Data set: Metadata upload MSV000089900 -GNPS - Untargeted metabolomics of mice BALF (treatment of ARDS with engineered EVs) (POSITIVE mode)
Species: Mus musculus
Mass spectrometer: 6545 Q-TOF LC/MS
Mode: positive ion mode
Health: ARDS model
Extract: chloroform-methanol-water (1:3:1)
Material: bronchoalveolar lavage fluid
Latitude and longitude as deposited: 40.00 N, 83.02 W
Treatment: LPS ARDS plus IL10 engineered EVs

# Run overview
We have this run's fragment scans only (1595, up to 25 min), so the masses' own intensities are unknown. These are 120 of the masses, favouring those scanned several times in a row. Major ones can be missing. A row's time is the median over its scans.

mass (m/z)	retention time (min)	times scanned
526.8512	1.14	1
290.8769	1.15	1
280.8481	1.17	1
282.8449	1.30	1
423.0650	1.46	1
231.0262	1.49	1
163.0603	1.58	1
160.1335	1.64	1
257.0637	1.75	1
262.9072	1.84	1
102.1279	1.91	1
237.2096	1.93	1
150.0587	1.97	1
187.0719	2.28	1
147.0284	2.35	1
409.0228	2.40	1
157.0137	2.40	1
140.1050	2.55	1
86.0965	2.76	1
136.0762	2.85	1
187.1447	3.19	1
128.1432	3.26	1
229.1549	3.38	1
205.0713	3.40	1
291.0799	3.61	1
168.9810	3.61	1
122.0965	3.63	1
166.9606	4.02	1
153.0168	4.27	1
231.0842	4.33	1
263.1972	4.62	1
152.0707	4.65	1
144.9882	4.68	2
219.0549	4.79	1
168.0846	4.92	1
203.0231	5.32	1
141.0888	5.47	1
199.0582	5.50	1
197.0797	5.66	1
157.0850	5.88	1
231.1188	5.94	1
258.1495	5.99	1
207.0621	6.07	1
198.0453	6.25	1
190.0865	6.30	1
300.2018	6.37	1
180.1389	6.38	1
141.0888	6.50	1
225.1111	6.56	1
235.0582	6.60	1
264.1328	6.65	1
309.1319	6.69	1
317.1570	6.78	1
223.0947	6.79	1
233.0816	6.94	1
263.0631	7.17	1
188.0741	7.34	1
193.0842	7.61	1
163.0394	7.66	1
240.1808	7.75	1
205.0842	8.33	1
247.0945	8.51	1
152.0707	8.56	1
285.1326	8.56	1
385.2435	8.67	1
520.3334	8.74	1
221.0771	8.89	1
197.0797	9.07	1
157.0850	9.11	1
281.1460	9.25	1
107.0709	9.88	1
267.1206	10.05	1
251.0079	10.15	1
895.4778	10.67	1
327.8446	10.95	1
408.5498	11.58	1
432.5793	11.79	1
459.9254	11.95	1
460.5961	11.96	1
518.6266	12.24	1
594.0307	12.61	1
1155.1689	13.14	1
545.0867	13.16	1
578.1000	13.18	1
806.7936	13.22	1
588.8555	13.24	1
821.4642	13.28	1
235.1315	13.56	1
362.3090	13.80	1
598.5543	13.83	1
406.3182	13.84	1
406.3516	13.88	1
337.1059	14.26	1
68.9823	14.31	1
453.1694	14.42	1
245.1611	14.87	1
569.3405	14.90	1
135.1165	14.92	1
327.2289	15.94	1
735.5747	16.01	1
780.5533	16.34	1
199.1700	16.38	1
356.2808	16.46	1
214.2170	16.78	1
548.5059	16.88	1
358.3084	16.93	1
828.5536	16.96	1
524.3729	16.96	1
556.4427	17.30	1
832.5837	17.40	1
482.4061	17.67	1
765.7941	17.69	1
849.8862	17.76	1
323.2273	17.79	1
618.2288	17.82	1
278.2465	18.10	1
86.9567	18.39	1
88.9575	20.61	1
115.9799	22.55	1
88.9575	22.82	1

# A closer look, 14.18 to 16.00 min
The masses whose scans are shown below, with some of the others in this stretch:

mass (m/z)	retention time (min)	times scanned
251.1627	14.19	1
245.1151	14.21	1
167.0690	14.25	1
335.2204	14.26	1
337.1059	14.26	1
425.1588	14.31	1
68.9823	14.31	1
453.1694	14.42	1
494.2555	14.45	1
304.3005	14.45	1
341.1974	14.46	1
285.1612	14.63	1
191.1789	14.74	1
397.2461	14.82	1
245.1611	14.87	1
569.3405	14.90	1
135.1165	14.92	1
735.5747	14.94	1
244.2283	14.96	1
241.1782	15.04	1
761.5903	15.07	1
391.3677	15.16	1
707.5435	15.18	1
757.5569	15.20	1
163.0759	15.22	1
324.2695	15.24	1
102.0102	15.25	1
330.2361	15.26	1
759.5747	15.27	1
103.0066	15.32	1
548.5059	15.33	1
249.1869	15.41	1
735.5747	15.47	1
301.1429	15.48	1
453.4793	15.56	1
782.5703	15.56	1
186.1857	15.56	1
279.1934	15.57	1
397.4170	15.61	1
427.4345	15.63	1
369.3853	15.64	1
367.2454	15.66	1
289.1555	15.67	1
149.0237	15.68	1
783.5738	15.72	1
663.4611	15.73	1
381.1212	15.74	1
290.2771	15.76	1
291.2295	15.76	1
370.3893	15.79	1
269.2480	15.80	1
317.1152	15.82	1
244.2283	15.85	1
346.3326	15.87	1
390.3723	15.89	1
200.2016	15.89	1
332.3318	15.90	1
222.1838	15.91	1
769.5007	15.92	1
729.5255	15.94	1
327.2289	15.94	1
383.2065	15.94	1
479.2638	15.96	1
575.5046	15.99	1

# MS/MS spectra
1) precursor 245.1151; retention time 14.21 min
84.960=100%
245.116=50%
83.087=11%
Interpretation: Ion formula probably C13H18NaO3+. Some main peaks are unassigned, so the spectrum may be mixed.

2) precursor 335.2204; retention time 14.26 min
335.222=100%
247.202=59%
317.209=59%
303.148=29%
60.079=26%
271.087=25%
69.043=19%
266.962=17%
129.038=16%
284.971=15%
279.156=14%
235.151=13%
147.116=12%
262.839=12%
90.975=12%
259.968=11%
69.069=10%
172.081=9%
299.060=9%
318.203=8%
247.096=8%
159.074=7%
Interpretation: Neutral losses: H2O to 317.209, C4H8 to 279.156.

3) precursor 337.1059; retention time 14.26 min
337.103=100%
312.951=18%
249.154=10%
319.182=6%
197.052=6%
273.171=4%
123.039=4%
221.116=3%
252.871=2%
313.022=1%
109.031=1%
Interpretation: Ion formula probably C18H18NaO5+. Another ion of the same compound would help confirm this.

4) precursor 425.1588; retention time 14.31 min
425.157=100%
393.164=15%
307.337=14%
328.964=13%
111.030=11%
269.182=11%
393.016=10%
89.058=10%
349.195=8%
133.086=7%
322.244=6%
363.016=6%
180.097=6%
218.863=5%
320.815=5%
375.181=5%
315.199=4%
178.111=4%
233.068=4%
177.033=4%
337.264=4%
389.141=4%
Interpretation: Ion formula probably C22H26NaO7+.

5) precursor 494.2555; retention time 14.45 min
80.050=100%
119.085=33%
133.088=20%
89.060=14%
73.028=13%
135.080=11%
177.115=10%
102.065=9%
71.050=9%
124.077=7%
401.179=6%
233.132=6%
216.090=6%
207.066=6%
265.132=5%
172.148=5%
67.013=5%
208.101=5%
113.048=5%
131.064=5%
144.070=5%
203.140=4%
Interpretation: No confident match or formula.

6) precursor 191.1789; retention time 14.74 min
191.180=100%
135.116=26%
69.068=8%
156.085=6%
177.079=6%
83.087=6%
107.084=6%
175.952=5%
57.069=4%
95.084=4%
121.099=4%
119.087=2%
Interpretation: Ion formula C14H23+; adduct and structure open. This scan alone may not settle the call.

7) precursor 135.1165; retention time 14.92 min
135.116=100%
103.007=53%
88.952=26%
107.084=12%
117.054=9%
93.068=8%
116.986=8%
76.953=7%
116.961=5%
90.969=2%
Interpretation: Ion formula probably C10H15+.

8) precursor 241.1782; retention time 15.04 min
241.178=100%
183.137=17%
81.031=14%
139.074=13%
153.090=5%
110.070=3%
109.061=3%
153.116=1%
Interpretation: No annotation.

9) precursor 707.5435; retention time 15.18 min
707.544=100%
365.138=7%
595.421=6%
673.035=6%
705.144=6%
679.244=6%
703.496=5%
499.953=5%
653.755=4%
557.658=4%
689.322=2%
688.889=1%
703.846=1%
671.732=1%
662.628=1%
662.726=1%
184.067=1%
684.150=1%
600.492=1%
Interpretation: Ion formula probably C38H77NO8P+. The selected precursor is its M+1 isotope peak.

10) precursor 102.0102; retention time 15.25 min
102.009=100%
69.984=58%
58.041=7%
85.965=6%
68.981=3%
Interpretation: Reads as inorganic or metal-containing ion. Confidence 0.80.

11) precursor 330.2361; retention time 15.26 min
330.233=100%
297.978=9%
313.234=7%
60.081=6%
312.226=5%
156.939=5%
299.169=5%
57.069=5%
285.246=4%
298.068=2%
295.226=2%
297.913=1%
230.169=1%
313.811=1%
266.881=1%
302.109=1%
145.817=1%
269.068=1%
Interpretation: Neutral losses: H2O to 312.226.

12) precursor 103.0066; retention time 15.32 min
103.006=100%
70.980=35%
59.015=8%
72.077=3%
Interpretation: Reads as inorganic or metal-containing ion. Confidence 0.80.

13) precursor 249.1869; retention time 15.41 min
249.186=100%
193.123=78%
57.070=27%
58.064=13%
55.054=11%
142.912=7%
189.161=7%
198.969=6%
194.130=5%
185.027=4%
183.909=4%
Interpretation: Likely formula C16H24O2 ([M+H]+, ion C16H25O2+). Confidence 0.89.
Peaks: 249.186: C16H25O2+ (precursor) | 193.123: C12H17O2+ (loss of C4H8) | 57.070: C4H9+ | 55.054: C4H7+
Candidates for C16H24O2 [M+H]+, with the chance of each: 3',5'-Bis(tert-butyl)-4'-hydroxyacetophenone, CC(=O)c1cc(C(C)(C)C)c(O)c(C(C)(C)C)c1 (0.22) | 4-tert-butyl-3-methoxy-2-(3-methylbut-2-enyl)phenol, COc1c(C(C)(C)C)ccc(O)c1CC=C(C)C (0.11) | none of these (0.67)

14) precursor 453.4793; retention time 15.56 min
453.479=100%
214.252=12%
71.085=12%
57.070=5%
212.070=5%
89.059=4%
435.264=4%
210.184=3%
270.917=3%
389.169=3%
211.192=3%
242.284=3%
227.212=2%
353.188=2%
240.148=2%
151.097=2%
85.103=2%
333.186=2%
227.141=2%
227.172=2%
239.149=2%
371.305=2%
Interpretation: Ion formula probably C29H61N2O+.

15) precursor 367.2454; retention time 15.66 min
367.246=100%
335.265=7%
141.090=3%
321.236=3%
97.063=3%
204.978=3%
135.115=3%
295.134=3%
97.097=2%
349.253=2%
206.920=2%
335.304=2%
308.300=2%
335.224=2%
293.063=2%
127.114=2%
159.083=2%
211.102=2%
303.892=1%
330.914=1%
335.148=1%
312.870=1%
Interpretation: Ion formula probably C19H36NaO5+. Another ion of the same compound would help confirm this.

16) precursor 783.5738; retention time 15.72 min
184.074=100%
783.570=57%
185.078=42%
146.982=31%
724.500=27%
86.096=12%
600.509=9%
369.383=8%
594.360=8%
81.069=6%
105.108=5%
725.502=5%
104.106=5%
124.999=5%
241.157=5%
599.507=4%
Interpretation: Neutral losses: C3H9N to 724.500.

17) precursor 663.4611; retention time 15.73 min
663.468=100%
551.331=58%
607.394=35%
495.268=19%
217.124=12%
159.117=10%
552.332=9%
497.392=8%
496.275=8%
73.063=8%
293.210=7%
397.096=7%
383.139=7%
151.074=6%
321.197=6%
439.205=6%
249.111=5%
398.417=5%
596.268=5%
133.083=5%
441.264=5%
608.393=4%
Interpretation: Neutral losses: C4H8 to 607.394.

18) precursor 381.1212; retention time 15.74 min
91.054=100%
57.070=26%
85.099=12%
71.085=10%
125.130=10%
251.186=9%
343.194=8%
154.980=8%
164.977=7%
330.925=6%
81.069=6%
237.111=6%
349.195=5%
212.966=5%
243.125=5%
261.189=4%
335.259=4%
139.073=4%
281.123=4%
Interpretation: Not annotated.

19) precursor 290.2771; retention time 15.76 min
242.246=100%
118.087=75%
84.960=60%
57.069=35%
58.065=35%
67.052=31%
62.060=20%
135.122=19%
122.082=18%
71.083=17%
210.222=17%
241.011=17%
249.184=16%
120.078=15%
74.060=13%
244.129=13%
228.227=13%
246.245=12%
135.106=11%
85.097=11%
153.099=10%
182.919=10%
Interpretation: Unknown.

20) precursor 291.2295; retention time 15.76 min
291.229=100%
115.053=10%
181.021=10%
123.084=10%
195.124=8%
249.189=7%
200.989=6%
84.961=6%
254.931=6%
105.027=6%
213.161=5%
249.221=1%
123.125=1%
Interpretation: Ion formula C17H32NaO2+; adduct and structure open. Another ion of the same compound would help confirm this.

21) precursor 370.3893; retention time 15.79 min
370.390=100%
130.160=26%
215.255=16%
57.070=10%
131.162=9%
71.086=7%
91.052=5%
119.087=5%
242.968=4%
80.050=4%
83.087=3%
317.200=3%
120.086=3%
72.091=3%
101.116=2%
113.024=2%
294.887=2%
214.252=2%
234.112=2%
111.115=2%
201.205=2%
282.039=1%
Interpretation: Ion formula probably C23H49N2O+. The selected precursor is its M+1 isotope peak. Confidence 0.79.

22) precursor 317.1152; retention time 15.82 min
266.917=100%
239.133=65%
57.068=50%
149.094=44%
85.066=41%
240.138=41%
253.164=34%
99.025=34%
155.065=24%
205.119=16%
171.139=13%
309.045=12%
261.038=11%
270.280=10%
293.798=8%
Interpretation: Unassigned.

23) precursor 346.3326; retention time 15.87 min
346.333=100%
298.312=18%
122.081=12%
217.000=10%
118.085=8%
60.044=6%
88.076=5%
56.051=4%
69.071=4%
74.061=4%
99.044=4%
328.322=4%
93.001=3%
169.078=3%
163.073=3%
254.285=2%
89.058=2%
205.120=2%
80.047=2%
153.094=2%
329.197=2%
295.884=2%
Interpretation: Ion formula probably C20H44NO3+. Confidence 0.80.
Peaks: 346.333: C20H44NO3+ (precursor) | 328.322: C20H42NO2+ (loss of H2O) | 298.312: C19H40NO+ (loss of CH4O2) | 254.285: C17H36N+ (loss of C3H8O3) | 122.081: C4H12NO3+ | 99.044: C5H7O2+ | 88.076: C4H10NO+ | 74.061: C3H8NO+ | 69.071: C5H9+ | 60.044: C2H6NO+

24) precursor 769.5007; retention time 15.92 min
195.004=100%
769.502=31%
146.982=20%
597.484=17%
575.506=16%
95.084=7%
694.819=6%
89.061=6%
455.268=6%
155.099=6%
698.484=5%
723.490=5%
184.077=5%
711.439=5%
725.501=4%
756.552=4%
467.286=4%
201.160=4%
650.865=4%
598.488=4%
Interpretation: Likely formula C40H75O10P ([M+Na]+, ion C40H75NaO10P+). Confidence 0.89. Likely class: Glycerophospholipids.
Peaks: 769.502: C40H75NaO10P+ (precursor) | 723.490: C39H73NaO8P+ (loss of CH2O2) | 575.506: C37H67O4+ | 195.004: C3H9NaO6P+ | 146.982: C2H5NaO4P+

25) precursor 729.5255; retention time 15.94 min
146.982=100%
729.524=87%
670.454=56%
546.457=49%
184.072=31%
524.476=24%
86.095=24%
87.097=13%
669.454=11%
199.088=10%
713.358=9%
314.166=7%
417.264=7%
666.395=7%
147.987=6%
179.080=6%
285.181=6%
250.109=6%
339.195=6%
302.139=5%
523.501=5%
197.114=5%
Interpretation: A weak lead: PC 30:0, C38H76NO8P, [M+Na]+. The selected precursor is its M+1 isotope peak. Confidence 0.62.

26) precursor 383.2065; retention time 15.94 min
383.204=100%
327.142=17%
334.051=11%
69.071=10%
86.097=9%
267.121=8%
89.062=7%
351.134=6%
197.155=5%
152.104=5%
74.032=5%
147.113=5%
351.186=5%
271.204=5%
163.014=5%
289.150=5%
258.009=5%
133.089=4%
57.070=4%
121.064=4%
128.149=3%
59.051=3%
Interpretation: Neutral losses: C4H8 to 327.142.

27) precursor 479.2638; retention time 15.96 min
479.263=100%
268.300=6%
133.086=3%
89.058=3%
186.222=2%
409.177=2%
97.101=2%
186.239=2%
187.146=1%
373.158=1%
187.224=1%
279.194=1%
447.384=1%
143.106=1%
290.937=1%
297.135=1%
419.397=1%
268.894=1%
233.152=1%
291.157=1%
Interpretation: Not annotated.

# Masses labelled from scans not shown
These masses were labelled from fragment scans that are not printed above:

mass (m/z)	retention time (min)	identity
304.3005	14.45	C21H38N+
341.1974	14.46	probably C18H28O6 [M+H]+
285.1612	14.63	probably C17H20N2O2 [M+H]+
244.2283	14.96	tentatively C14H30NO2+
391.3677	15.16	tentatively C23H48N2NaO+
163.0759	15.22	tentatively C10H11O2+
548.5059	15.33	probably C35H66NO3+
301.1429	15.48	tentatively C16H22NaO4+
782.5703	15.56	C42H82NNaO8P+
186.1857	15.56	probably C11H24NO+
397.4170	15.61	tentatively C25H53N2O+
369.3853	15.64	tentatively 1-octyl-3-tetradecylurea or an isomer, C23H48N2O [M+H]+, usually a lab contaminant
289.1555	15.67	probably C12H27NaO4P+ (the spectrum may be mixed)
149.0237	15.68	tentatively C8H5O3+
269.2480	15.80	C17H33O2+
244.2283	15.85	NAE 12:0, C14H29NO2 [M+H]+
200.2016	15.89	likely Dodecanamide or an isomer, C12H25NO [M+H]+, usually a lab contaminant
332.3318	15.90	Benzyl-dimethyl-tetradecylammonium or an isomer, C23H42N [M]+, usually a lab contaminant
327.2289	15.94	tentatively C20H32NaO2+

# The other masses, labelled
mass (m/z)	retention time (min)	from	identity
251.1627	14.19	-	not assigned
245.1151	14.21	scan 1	tentatively C13H18NaO3+ (the spectrum may be mixed)
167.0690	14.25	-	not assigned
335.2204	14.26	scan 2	not assigned
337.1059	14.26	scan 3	tentatively C18H18NaO5+
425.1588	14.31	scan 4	tentatively C22H26NaO7+
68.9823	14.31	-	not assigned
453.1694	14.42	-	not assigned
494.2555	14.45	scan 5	not assigned
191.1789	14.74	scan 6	probably C14H23+
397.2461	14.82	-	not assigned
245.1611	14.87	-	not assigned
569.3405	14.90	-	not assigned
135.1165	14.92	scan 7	tentatively C10H15+
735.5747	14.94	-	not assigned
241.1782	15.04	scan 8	not assigned
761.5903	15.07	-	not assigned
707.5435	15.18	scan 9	perhaps an isotope peak of C38H77NO8P+
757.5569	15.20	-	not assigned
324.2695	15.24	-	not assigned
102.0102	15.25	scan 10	probably an inorganic or metal-containing ion
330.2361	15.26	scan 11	not assigned
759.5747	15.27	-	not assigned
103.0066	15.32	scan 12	probably an inorganic or metal-containing ion
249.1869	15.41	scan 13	probably C16H24O2 [M+H]+
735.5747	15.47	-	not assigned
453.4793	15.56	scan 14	tentatively C29H61N2O+
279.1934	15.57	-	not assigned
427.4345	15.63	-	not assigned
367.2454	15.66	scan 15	tentatively C19H36NaO5+
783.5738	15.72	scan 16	not assigned
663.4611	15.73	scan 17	not assigned
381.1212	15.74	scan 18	not assigned
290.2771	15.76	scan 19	not assigned
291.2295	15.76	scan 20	probably C17H32NaO2+
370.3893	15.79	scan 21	perhaps an isotope peak of C23H49N2O+
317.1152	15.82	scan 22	not assigned
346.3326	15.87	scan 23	tentatively C20H44NO3+
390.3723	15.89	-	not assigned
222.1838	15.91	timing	probably [M+Na]+ of the molecule that gives 200.2016 (likely Dodecanamide or an isomer), usually a lab contaminant
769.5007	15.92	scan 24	probably C40H75O10P [M+Na]+
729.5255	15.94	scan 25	perhaps an isotope peak of C38H76NNaO8P+
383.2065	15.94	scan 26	not assigned
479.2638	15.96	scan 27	not assigned
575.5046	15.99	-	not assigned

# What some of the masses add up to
- At 15.89 min, 2 masses probably come from one molecule, likely Dodecanamide or an isomer (C12H25NO), usually a lab contaminant: 200.2016 [M+H]+ and 222.1838 [M+Na]+.